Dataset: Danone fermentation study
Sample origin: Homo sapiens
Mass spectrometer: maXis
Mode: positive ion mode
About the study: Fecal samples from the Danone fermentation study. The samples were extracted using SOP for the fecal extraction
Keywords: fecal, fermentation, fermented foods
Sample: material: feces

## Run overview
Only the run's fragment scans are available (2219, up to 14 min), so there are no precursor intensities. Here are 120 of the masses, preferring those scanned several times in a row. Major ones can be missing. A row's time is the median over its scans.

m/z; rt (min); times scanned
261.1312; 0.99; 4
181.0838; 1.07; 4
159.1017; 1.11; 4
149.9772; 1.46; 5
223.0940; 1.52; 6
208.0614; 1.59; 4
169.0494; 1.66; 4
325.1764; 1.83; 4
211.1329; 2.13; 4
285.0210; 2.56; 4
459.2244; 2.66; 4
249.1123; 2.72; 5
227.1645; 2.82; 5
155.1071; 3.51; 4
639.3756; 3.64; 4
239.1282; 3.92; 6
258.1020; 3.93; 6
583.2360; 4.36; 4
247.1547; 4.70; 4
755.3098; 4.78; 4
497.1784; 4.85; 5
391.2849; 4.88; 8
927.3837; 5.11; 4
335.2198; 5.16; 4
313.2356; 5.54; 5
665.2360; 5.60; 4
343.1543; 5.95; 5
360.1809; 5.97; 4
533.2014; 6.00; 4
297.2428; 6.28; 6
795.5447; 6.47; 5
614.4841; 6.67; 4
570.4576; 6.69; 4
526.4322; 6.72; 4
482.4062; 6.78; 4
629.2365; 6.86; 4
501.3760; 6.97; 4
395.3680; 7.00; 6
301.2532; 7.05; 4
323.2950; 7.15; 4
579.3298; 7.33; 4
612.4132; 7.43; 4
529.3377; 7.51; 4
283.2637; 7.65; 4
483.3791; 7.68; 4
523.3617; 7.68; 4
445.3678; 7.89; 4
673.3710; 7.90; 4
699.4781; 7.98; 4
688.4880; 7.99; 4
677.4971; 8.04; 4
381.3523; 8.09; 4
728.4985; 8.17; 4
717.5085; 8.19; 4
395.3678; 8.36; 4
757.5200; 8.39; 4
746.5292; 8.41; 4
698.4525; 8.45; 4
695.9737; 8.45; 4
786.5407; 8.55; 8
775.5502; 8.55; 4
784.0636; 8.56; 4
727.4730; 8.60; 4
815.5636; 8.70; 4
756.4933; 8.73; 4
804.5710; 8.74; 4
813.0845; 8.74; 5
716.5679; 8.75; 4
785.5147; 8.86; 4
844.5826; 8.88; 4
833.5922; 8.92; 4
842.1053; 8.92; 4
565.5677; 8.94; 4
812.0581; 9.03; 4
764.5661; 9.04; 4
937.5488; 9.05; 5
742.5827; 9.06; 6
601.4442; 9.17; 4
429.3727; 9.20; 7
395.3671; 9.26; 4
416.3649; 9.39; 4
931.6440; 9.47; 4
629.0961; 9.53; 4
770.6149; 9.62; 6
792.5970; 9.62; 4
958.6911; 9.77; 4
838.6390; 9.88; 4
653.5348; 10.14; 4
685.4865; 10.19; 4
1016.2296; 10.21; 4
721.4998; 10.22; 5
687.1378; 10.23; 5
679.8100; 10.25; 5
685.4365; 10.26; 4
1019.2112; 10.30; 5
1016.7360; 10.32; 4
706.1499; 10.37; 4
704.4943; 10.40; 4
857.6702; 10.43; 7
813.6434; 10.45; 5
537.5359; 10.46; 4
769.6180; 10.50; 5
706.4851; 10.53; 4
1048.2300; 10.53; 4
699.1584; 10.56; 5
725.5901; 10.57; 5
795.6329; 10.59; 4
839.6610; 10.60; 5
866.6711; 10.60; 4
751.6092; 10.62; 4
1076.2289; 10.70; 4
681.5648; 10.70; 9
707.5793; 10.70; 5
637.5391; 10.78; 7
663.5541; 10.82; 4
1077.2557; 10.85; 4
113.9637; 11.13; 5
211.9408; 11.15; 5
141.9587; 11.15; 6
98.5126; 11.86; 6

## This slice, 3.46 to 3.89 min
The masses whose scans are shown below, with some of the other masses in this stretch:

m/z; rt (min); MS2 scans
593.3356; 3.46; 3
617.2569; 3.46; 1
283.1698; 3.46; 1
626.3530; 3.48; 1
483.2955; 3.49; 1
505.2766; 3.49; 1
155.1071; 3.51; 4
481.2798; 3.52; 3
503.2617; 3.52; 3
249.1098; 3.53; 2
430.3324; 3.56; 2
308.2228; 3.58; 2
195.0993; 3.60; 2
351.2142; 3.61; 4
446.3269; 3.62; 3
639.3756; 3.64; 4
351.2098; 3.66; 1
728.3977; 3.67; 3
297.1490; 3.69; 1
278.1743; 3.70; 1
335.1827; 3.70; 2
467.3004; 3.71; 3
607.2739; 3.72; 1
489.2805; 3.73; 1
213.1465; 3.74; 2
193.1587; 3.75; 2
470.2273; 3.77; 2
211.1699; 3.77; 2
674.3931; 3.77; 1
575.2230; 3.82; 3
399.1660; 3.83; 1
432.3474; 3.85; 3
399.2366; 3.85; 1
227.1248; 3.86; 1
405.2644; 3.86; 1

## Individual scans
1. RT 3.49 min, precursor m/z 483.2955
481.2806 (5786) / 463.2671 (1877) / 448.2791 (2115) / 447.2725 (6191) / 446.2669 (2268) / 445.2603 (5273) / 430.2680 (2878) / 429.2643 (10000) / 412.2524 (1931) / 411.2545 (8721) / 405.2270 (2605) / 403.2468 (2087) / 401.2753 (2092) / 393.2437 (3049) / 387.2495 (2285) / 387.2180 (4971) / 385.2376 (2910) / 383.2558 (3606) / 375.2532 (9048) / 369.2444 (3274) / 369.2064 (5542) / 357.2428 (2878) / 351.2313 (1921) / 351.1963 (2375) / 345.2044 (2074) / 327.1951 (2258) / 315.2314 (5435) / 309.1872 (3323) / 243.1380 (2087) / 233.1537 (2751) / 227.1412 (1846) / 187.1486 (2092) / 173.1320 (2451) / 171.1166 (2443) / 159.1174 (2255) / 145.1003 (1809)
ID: Likely formula C26H42O8 ([M+H]+, ion C26H43O8+). A better scan would help confirm this. (p = 0.80).
Fragment ions: 448.2791 C26H40O6+• | 447.2725 C26H39O6+ (loss of 2 H2O) | 446.2669 C26H38O6+• | 429.2643 C26H37O5+ (loss of 3 H2O) | 411.2545 C26H35O4+ | 405.2270 C23H33O6+ | 403.2468 C24H35O5+ | 393.2437 C26H33O3+ | 387.2180 C23H31O5+ | 385.2376 C24H33O4+ | 383.2558 C25H35O3+ | 375.2532 C23H35O4+ (loss of C3H8O4) | 369.2064 C23H29O4+ | 357.2428 C23H33O3+ | 351.2313 C24H31O2+ | 351.1963 C23H27O3+ | 315.2314 C21H31O2+ (loss of C5H12O6) | 243.1380 C16H19O2+ | 233.1537 C15H21O2+ | 187.1486 C14H19+ | 173.1320 C13H17+ | 171.1166 C13H15+ | 159.1174 C12H15+ | 145.1003 C11H13+

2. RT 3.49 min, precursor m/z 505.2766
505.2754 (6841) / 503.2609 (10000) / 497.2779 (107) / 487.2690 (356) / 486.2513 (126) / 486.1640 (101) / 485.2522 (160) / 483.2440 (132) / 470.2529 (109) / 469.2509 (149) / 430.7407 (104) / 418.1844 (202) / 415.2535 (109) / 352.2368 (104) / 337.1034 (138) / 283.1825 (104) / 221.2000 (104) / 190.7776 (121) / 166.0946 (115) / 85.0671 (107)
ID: Comes out with scan 1, and together they fit one molecule, C26H42O8, as [M+H]+ there and [M+Na]+ here. So this ion is probably C26H42NaO8+.

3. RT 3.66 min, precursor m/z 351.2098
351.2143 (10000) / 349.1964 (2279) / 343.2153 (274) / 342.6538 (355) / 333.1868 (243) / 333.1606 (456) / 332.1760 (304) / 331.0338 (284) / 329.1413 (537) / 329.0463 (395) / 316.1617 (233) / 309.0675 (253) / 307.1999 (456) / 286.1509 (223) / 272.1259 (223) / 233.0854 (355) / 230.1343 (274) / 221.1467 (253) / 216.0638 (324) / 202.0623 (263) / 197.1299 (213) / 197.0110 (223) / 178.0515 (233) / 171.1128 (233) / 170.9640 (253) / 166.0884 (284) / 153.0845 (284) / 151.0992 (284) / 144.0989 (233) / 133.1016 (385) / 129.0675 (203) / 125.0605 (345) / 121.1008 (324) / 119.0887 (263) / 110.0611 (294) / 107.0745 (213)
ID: Fragments with one fitting formula: 133.1016 C10H13+, 125.0605 C7H9O2+, 121.1008 C9H13+. No confident formula. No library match.

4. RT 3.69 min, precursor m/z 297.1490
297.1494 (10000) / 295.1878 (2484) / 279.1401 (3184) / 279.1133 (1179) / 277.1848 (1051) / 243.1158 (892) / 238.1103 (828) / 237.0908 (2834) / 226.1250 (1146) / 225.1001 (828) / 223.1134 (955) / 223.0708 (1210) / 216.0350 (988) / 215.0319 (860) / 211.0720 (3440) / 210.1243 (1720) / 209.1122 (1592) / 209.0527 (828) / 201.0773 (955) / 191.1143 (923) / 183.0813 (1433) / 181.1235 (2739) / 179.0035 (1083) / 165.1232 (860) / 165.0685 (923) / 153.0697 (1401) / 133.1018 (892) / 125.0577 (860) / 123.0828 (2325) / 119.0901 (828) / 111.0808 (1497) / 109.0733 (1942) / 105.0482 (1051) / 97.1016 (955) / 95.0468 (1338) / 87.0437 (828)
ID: Ion formula C19H21O3+; adduct and structure open. A better scan would help confirm this.

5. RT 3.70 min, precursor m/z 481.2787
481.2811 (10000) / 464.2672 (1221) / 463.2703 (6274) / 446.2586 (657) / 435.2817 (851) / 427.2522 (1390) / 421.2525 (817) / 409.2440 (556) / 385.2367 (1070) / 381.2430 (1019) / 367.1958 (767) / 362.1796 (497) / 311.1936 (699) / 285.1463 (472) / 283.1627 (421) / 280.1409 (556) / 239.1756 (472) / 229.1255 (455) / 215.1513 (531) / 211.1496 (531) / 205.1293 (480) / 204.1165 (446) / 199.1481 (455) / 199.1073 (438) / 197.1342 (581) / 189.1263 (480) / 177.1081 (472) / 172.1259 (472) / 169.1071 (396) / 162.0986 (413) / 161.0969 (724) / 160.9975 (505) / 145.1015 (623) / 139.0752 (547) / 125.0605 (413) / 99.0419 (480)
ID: Tentative composition C26H41O8+. This ion alone may not settle the call. (p = 0.56).
Fragment ions: 481.2811 precursor | 463.2703 C26H39O7+ (loss of H2O) | 385.2367 C24H33O4+ | 381.2430 C25H33O3+ | 199.1481 C15H19+ | 189.1263 C13H17O+ | 161.0969 C11H13O+ | 145.1015 C11H13+ | 139.0752 C8H11O2+ | 125.0605 C7H9O2+

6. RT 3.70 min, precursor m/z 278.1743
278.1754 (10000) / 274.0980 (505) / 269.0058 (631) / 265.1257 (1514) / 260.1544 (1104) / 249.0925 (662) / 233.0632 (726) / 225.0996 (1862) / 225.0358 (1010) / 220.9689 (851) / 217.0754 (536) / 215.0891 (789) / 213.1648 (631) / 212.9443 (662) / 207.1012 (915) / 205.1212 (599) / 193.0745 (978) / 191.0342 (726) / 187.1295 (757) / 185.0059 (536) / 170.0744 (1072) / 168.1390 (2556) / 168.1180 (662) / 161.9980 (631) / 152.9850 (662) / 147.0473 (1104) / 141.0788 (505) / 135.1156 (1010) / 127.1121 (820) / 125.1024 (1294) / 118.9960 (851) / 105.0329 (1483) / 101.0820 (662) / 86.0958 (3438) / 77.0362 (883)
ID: Tentative composition C16H24NO3+.

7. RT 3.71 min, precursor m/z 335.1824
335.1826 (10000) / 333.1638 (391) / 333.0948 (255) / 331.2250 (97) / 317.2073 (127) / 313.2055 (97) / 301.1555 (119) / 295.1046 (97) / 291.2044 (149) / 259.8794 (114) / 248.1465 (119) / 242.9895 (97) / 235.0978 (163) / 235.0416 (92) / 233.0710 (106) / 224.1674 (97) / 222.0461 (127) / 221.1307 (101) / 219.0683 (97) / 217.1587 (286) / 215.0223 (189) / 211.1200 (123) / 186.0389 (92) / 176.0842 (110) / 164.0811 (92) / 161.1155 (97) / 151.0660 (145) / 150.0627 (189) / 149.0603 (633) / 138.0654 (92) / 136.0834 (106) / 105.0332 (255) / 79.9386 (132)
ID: Tentative composition C17H28NaO5+. This ion alone may not settle the call.

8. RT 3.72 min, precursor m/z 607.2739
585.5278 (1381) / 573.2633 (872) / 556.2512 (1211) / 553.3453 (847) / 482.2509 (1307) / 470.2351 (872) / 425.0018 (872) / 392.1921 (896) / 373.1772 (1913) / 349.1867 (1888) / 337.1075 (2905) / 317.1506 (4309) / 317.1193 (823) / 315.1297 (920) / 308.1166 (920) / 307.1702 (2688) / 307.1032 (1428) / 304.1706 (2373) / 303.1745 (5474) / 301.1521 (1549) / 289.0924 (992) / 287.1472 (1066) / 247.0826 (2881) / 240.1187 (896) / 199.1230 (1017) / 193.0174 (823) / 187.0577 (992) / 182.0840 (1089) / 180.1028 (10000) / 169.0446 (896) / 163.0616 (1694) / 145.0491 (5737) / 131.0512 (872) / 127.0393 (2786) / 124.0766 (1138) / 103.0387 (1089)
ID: Ion formula C31H43O12+; adduct and structure open. A better scan would help confirm this.

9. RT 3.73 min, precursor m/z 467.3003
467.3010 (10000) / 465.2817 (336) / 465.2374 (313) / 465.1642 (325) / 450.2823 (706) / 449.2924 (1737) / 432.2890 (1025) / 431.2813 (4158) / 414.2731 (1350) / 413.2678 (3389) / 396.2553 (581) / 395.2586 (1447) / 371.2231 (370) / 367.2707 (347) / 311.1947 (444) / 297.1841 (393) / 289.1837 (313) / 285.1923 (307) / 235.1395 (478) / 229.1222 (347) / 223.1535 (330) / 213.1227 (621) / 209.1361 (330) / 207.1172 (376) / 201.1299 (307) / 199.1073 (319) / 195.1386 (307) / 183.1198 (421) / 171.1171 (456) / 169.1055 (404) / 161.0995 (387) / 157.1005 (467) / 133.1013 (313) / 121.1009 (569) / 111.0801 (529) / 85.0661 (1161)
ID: Tentative composition C26H43O7+. A better scan would help confirm this.

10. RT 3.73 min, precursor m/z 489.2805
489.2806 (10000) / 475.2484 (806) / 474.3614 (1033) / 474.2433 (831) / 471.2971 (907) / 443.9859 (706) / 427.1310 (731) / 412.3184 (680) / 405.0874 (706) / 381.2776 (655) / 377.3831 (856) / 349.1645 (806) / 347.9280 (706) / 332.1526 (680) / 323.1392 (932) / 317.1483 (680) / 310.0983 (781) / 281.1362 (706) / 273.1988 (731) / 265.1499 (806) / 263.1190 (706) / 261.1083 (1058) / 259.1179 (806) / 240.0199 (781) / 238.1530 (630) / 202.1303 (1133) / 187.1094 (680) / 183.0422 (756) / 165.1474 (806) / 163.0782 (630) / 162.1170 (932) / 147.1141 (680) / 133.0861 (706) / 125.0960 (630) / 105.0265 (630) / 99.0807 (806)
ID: Tentative composition C26H42NaO7+. This ion alone may not settle the call.

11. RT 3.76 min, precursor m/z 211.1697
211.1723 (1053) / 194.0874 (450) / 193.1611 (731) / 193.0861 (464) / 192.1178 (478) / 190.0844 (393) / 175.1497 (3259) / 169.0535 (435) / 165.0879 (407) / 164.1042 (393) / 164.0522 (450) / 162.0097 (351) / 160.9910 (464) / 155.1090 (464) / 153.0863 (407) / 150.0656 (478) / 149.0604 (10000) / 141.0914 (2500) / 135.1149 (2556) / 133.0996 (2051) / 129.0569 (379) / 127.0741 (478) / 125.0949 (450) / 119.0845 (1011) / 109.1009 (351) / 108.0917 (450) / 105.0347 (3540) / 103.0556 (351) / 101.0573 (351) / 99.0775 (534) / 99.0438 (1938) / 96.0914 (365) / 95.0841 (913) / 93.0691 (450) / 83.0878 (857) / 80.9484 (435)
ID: Ion formula C13H23O2+; adduct and structure open. A better scan would help confirm this. Some main peaks are unassigned, so the spectrum may be mixed.

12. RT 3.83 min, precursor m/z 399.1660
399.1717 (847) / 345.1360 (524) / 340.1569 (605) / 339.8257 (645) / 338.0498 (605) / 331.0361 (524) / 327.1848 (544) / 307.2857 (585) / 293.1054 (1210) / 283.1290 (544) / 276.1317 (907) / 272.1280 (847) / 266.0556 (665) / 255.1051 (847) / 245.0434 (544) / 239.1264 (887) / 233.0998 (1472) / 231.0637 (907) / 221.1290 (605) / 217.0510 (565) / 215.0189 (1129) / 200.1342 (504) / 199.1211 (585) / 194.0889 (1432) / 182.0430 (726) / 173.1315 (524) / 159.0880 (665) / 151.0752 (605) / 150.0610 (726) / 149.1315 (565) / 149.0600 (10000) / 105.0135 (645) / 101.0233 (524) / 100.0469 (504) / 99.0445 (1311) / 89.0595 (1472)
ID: Tentative composition C20H23N4O5+. (p = 0.59).
Fragment ions: 345.1360 C20H17N4O2+ (loss of 3 H2O) | 293.1054 C18H15NO3+• | 283.1290 C13H19N2O5+ (loss of C7H4N2) | 272.1280 C16H18NO3+ (loss of C4H5N3O2) | 266.0556 C14H8N3O3+ (loss of C6H15NO2) | 245.0434 C13H9O5+ (loss of C7H14N4) | 221.1290 C12H17N2O2+ (loss of C8H6N2O3) | 173.1315 C13H17+ | 159.0880 C5H11N4O2+ | 151.0752 C9H11O2+ | 149.1315 C11H17+ | 149.0600 C9H9O2+ | 101.0233 C4H5O3+ | 99.0445 C5H7O2+

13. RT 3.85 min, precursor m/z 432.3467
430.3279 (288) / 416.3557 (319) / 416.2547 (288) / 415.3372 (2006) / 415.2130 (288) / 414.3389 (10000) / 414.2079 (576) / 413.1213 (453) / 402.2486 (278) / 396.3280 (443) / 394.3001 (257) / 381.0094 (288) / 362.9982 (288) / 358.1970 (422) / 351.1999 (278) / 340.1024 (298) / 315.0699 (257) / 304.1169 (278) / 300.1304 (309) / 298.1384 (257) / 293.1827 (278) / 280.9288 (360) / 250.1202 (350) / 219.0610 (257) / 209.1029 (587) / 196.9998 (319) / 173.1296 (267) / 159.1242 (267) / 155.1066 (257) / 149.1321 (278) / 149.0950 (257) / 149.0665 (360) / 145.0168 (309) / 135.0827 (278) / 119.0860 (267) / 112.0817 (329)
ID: Tentative composition C27H46NO3+.

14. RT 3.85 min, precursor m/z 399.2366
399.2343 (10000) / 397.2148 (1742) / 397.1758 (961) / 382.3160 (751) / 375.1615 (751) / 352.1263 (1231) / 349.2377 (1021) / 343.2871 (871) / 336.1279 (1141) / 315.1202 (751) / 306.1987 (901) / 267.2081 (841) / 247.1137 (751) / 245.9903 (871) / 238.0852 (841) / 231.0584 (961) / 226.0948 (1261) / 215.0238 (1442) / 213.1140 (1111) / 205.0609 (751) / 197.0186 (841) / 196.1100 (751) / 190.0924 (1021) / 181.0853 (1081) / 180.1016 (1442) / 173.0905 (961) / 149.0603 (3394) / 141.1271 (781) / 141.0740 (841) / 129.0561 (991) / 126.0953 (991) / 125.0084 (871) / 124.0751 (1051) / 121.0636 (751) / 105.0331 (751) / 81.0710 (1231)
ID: Tentative composition C19H36NaO7+. This ion alone may not settle the call.

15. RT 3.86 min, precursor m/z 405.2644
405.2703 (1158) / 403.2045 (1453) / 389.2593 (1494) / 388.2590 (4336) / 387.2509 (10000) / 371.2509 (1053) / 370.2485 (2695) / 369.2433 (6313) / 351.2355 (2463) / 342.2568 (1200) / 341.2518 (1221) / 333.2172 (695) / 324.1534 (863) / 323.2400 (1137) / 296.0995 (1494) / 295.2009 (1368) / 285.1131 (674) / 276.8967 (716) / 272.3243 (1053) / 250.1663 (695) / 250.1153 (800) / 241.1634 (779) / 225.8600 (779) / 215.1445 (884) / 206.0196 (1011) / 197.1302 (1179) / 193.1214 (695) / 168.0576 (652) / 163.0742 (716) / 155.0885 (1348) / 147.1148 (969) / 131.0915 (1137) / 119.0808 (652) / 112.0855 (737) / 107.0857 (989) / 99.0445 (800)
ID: Likely formula C24H36O5 ([M+H]+, ion C24H37O5+). (p = 0.83).
Fragment ions: 388.2590 C24H36O4+• | 387.2509 C24H35O4+ (loss of H2O) | 369.2433 C24H33O3+ (loss of 2 H2O) | 342.2568 C23H34O2+• | 193.1214 C12H17O2+ | 163.0742 C10H11O2+ | 107.0857 C8H11+ | 99.0445 C5H7O2+
Structure candidates for C24H36O5 [M+H]+, most likely first: 6,7-diketolithocholic acid, CC(CCC(=O)O)C1CCC2C3C(=O)C(=O)C4CC(O)CCC4(C)C3CCC12C 14% | 2beta,3beta-Dihydroxy-6-oxo-5alpha-chol-7-en-24-oic acid, CC(CCC(=O)O)C1CCC2C3=CC(=O)C4CC(O)C(O)CC4(C)C3CCC21C 14% | 3alpha-Hydroxy-1,7-dioxo-5beta-cholan-24-oic Acid, CC(CCC(=O)O)C1CCC2C3C(=O)CC4CC(O)CC(=O)C4(C)C3CCC12C 8% | none of these 64%

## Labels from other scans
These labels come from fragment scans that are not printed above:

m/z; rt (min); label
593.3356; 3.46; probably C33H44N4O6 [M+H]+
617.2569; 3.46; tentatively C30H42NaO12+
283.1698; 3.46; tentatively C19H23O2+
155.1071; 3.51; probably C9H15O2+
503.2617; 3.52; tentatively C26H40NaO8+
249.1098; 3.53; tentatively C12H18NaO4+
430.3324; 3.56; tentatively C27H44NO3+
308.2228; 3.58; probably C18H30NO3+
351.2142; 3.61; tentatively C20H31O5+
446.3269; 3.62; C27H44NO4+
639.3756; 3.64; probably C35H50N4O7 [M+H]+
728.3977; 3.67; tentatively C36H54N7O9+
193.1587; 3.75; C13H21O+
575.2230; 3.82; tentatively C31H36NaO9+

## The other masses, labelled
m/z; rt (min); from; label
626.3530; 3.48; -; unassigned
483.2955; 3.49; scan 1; probably C26H42O8 [M+H]+
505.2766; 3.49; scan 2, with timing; probably [M+Na]+ of the molecule that gives 483.2955 (C26H42O8)
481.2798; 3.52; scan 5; tentatively C26H41O8+
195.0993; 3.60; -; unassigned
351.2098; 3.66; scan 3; unassigned
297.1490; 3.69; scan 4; probably C19H21O3+
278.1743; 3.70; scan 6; tentatively C16H24NO3+
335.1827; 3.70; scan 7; tentatively C17H28NaO5+
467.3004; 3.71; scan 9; tentatively C26H43O7+
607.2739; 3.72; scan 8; probably C31H43O12+
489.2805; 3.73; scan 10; tentatively C26H42NaO7+
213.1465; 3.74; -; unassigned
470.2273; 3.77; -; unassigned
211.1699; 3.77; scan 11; probably C13H23O2+ (the spectrum may be mixed)
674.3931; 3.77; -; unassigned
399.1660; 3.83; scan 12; tentatively C20H23N4O5+
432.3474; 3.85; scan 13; tentatively C27H46NO3+
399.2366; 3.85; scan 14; tentatively C19H36NaO7+
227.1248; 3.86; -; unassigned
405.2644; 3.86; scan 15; probably C24H36O5 [M+H]+

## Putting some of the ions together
- At 3.49 min, 2 masses probably come from one molecule, C26H42O8: 483.2955 [M+H]+ and 505.2766 [M+Na]+.